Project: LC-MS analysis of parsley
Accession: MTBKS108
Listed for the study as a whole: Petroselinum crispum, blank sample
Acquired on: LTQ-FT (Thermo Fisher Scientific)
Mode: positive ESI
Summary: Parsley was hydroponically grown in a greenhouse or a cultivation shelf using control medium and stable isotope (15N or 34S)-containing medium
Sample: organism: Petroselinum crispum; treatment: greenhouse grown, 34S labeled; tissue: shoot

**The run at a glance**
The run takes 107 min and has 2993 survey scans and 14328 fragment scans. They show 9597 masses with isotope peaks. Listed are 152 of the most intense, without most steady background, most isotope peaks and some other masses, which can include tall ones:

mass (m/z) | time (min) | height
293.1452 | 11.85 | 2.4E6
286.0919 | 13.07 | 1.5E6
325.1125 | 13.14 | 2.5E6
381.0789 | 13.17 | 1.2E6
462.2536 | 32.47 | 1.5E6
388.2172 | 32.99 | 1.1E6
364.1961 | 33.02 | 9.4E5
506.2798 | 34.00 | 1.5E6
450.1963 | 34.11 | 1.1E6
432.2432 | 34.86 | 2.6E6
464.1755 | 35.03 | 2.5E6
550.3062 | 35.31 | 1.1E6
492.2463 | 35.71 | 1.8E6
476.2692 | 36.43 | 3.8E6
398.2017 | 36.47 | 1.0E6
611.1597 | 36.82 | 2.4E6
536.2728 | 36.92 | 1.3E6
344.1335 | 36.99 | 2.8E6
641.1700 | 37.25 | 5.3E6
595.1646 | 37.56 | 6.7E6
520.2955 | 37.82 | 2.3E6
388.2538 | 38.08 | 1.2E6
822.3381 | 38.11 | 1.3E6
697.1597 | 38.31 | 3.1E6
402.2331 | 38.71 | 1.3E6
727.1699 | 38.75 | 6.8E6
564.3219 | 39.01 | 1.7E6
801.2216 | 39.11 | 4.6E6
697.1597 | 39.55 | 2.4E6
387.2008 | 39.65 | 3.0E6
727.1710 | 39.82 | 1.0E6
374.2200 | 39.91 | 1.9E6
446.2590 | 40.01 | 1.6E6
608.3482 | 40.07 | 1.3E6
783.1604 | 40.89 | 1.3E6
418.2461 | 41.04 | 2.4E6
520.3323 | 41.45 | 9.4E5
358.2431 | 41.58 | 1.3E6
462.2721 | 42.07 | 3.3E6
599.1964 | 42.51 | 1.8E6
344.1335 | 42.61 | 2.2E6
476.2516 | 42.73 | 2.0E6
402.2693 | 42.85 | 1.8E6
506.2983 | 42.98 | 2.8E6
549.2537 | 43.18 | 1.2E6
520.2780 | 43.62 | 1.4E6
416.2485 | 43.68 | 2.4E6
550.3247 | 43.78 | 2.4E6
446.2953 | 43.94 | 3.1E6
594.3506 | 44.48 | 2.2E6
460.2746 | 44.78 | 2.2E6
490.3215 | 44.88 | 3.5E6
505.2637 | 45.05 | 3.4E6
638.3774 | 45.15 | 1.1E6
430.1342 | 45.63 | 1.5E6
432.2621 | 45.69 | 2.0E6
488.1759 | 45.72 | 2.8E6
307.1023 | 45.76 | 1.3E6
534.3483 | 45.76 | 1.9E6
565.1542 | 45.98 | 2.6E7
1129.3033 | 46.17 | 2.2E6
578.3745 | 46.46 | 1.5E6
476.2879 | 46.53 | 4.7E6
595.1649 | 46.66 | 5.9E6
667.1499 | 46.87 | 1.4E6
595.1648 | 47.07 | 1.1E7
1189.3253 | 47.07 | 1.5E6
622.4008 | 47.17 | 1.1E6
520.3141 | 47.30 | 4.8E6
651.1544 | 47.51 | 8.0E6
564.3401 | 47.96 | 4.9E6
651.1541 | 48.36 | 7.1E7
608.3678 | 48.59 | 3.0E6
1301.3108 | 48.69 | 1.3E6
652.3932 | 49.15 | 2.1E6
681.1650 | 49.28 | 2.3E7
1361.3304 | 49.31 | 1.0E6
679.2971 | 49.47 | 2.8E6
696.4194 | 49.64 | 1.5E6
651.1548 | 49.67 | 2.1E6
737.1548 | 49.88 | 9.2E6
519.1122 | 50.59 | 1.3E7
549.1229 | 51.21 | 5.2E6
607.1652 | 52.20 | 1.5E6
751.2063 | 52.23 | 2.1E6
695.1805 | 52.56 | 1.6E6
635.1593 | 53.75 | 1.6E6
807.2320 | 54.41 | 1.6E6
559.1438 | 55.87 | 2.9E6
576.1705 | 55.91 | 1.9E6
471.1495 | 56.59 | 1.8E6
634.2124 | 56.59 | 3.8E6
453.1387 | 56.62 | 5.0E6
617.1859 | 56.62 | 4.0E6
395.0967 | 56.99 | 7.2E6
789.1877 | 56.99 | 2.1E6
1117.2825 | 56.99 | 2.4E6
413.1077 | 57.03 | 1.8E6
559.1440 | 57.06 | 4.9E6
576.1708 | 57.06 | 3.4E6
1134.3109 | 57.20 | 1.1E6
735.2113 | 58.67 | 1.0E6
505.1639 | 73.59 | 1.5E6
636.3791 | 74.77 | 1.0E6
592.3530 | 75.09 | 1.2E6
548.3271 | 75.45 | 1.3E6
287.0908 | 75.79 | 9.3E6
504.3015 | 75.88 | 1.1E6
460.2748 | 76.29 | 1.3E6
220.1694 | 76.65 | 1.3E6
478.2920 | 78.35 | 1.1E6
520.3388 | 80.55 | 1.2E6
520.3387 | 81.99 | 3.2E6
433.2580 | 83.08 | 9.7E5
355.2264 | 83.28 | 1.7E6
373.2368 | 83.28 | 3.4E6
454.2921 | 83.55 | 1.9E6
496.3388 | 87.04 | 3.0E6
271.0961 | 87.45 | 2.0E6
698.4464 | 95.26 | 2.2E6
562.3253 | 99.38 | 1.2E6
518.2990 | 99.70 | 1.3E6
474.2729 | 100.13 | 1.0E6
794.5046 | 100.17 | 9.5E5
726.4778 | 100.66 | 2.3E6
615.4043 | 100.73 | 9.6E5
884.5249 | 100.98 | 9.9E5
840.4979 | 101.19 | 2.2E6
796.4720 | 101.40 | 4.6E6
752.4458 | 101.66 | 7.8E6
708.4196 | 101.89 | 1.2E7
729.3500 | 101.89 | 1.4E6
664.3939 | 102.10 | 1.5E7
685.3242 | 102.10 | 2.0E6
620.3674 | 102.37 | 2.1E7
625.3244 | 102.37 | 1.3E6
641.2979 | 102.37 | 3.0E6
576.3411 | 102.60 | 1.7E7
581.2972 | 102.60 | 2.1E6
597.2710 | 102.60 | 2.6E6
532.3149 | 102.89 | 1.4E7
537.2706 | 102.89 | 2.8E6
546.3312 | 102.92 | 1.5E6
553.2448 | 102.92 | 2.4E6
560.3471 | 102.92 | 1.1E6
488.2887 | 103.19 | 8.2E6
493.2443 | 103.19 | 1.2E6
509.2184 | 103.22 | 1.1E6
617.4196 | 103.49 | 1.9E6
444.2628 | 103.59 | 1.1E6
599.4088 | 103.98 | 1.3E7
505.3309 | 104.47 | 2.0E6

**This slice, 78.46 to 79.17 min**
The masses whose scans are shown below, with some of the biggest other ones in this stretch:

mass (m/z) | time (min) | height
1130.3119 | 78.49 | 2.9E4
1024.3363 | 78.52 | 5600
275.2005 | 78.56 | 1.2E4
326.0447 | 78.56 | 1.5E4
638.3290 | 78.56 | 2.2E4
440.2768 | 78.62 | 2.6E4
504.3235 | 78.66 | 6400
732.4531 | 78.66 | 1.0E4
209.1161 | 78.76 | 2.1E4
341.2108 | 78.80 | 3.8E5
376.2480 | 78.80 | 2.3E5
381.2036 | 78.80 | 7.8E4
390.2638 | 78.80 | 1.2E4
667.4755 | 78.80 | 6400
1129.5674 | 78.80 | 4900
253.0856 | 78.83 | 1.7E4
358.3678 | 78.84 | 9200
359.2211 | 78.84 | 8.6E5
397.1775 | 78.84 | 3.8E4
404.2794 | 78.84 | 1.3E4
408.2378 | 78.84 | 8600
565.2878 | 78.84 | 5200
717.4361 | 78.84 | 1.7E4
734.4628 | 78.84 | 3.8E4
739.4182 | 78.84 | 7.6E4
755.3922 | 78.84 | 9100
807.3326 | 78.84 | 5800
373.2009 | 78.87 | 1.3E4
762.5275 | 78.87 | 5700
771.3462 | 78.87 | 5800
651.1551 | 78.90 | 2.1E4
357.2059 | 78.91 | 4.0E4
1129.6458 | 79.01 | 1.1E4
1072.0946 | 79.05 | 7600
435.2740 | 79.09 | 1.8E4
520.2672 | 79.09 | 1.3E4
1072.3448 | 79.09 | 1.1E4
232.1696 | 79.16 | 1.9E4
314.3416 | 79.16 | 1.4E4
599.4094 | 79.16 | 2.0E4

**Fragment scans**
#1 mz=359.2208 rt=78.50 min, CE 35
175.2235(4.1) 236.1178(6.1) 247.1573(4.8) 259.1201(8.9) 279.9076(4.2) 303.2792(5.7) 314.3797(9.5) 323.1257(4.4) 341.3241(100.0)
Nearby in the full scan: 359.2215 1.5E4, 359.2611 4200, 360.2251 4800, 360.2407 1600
Ion formula C22H31O4+; adduct and structure open. This scan alone may not settle the call. Some main peaks are unassigned, so the spectrum may be mixed.

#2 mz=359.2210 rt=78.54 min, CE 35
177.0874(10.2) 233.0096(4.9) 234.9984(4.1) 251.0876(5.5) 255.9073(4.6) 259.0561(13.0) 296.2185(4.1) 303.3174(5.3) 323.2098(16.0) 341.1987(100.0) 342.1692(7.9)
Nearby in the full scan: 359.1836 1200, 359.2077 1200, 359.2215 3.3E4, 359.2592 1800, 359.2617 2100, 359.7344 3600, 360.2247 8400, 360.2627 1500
Ion formula C22H31O4+; adduct and structure open. This scan alone may not settle the call. Some main peaks are unassigned, so the spectrum may be mixed.

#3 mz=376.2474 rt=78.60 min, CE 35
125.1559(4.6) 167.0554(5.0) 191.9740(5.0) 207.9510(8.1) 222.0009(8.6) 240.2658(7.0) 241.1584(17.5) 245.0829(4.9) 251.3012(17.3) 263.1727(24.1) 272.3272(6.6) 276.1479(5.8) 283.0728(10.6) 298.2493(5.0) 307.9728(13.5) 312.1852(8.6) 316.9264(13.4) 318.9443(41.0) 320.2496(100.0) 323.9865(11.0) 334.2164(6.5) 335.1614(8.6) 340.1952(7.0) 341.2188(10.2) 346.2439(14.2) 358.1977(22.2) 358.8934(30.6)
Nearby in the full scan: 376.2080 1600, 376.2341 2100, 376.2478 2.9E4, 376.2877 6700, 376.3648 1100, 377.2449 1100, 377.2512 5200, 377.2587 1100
Ion formula C22H34NO4+; adduct and structure open. Another ion of the same compound would help confirm this. Some main peaks are unassigned, so the spectrum may be mixed.

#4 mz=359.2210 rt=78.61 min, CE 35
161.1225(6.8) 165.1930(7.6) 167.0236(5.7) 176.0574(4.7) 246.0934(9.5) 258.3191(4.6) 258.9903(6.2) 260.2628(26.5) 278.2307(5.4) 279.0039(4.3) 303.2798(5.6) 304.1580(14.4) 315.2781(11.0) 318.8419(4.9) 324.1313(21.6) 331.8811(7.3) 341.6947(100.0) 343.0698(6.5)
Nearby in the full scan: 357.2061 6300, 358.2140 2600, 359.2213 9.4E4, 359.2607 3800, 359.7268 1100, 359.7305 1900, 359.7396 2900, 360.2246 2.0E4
Tentative composition C22H31O4+. Some main peaks are unassigned, so the spectrum may be mixed.

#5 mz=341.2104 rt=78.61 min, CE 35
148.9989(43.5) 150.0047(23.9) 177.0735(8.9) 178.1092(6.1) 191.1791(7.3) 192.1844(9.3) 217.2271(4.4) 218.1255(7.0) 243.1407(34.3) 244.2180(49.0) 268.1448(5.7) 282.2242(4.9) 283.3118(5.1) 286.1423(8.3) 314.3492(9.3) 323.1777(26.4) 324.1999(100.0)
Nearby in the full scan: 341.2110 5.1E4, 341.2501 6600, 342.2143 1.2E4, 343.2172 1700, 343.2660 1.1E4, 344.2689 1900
Ion formula C22H29O3+; adduct and structure open. This scan alone may not settle the call. Some main peaks are unassigned, so the spectrum may be mixed.

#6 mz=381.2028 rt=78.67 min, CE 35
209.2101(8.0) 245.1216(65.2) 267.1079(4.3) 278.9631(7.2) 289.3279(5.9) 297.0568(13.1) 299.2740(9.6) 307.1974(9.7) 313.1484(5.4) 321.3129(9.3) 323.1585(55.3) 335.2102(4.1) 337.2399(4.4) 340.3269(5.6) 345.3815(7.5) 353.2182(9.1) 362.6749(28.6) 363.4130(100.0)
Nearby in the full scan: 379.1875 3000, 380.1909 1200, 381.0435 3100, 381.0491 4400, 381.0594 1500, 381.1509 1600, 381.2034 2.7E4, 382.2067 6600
Comes out with scan 1, and together they fit one molecule, C22H30O4, as [M+H]+ there and [M+Na]+ here. So this ion is probably C22H30NaO4+.

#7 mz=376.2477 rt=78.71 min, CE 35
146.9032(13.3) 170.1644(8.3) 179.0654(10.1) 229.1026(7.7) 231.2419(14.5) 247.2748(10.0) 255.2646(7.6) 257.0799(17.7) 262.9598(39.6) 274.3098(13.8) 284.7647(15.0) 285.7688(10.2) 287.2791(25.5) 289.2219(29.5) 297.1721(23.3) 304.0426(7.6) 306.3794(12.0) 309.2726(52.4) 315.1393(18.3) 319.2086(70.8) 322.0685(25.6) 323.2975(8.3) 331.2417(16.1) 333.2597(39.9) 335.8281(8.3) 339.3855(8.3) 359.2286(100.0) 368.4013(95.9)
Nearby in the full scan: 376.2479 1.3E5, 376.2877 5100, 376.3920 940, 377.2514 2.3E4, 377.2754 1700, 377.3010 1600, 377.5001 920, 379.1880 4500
Tentative composition C22H34NO4+. Some main peaks are unassigned, so the spectrum may be mixed.

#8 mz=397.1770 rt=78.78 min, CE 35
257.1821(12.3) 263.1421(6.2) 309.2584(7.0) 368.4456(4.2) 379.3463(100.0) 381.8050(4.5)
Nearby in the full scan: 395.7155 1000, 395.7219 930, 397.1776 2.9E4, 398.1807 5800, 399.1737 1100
This mass peaks at the same time as that of scan 1, and the two masses fit one molecule, C22H30O4, as [M+H]+ there and [M+K]+ here. So this ion is probably C22H30KO4+.

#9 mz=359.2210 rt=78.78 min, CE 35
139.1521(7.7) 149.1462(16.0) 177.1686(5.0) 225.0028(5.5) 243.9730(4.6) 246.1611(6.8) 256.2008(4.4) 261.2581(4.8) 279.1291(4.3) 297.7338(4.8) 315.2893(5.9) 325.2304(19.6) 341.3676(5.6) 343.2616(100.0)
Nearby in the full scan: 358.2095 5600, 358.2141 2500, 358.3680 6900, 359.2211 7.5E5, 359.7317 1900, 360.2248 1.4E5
Ion formula C22H31O4+; adduct and structure open. This scan alone may not settle the call. Some main peaks are unassigned, so the spectrum may be mixed.

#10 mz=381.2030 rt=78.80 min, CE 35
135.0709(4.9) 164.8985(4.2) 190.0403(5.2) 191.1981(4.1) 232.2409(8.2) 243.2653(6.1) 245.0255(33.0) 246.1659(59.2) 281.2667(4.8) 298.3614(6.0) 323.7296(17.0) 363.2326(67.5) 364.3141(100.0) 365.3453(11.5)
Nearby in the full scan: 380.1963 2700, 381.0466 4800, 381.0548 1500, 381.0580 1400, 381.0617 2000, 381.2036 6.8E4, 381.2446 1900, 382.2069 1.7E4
This mass peaks at the same time as that of scan 1, and together they fit one molecule, C22H30O4, as [M+H]+ there and [M+Na]+ here. So this ion is probably C22H30NaO4+.

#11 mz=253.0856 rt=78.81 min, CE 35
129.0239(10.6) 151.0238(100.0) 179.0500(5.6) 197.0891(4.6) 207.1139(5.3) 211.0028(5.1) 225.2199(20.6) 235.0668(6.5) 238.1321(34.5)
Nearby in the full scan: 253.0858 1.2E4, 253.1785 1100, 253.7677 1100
Ion formula C16H13O3+; adduct and structure open. This scan alone may not settle the call. Some main peaks are unassigned, so the spectrum may be mixed.

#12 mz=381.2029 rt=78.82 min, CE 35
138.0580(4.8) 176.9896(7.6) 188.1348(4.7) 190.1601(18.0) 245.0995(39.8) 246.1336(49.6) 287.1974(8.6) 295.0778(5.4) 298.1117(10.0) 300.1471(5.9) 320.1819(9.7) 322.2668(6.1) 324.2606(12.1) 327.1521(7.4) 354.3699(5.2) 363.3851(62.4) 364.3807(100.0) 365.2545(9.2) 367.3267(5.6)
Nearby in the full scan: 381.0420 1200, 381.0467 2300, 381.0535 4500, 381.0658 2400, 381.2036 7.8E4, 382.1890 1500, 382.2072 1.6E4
This mass peaks at the same time as that of scan 1, and the two masses fit one molecule, C22H30O4, as [M+H]+ there and [M+Na]+ here. So this ion is probably C22H30NaO4+.

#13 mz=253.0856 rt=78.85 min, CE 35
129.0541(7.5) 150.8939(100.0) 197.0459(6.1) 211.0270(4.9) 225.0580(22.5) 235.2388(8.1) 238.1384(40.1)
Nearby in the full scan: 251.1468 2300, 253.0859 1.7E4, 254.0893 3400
Ion formula C16H13O3+; adduct and structure open. This scan alone may not settle the call. Some main peaks are unassigned, so the spectrum may be mixed.

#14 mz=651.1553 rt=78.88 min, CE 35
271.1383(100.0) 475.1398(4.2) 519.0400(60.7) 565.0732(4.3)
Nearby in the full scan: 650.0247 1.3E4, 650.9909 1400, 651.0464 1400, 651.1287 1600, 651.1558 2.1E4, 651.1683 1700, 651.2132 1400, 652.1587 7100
Ion formula C29H31O17+; adduct and structure open. This scan alone may not settle the call.

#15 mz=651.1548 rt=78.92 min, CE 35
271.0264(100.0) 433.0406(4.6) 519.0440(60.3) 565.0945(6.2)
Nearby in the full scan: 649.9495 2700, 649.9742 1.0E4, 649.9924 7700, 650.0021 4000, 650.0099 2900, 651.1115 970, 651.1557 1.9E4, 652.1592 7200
Ion formula C29H31O17+; adduct and structure open. This scan alone may not settle the call.

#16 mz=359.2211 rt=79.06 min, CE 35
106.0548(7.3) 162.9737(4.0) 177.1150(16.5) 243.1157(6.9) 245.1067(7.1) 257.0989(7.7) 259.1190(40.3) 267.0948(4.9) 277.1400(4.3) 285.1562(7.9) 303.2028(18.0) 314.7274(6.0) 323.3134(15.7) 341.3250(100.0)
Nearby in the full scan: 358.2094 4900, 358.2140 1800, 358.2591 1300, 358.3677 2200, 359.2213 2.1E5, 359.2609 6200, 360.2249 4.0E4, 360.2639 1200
Ion formula C22H31O4+; adduct and structure open. This scan alone may not settle the call. Some main peaks are unassigned, so the spectrum may be mixed.

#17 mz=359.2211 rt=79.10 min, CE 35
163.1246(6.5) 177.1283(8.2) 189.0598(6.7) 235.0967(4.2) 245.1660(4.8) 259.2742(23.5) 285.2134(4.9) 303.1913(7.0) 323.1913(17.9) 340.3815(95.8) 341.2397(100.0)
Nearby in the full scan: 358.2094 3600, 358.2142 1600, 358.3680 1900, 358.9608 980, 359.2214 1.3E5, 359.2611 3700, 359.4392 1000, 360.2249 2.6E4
Ion formula C22H31O4+; adduct and structure open. This scan alone may not settle the call. Some main peaks are unassigned, so the spectrum may be mixed.

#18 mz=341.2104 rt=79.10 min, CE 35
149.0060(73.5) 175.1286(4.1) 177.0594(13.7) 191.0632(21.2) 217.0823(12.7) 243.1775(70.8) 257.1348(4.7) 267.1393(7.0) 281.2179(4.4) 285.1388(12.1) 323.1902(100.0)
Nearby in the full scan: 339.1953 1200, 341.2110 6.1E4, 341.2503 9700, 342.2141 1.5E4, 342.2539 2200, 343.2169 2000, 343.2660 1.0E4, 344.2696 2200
Ion formula C22H29O3+; adduct and structure open. This scan alone may not settle the call. Some main peaks are unassigned, so the spectrum may be mixed.

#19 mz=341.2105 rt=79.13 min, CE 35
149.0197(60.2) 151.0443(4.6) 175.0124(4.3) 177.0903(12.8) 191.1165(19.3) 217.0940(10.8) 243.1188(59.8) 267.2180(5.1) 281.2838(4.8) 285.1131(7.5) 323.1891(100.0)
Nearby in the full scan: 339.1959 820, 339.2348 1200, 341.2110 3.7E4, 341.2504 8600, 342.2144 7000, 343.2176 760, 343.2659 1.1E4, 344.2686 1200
Ion formula C22H29O3+; adduct and structure open. This scan alone may not settle the call. Some main peaks are unassigned, so the spectrum may be mixed.

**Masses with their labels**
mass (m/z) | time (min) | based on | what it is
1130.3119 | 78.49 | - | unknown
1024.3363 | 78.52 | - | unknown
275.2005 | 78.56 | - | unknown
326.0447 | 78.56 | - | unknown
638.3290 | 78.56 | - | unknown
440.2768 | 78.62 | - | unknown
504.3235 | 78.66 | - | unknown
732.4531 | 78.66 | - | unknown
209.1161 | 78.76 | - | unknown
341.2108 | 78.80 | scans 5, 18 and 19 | probably C22H29O3+ (the spectrum may be mixed)
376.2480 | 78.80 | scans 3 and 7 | probably C22H34NO4+ (the spectrum may be mixed)
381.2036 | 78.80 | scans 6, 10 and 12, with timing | probably [M+Na]+ of the molecule that gives 359.2211 (C22H30O4)
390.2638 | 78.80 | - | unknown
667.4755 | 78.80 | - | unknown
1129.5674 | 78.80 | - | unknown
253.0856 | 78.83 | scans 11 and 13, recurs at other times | probably C16H13O3+ (the spectrum may be mixed) (perhaps background, or a peak's tail)
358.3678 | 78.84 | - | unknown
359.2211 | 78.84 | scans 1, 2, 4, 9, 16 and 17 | probably C22H31O4+ (the spectrum may be mixed), which with 381.2036, 397.1775, 717.4361, 739.4182, 734.4628 and 755.3922 fits [M+H]+ of C22H30O4
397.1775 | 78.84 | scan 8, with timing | probably [M+K]+ of the molecule that gives 359.2211 (C22H30O4)
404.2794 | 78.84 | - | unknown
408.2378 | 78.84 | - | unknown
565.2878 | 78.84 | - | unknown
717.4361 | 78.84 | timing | probably [2M+H]+ of the molecule that gives 359.2211 (C22H30O4)
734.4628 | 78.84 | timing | probably [2M+NH4]+ of the molecule that gives 359.2211 (C22H30O4)
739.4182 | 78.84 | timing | probably [2M+Na]+ of the molecule that gives 359.2211 (C22H30O4)
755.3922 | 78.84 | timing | probably [2M+K]+ of the molecule that gives 359.2211 (C22H30O4)
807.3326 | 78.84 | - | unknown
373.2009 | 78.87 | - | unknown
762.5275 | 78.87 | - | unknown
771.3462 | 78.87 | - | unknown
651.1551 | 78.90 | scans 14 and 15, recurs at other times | probably C29H31O17+ (perhaps background, or a peak's tail)
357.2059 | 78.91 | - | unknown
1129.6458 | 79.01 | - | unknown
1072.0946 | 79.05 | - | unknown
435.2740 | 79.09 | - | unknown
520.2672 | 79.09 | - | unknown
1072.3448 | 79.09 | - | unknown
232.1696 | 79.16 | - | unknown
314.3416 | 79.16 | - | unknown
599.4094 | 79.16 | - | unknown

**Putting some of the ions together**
- At 78.84 min, 7 masses probably come from one molecule, C22H30O4: 359.2211 [M+H]+, 381.2036 [M+Na]+, 397.1775 [M+K]+, 717.4361 [2M+H]+, 739.4182 [2M+Na]+, 734.4628 [2M+NH4]+ and 755.3922 [2M+K]+.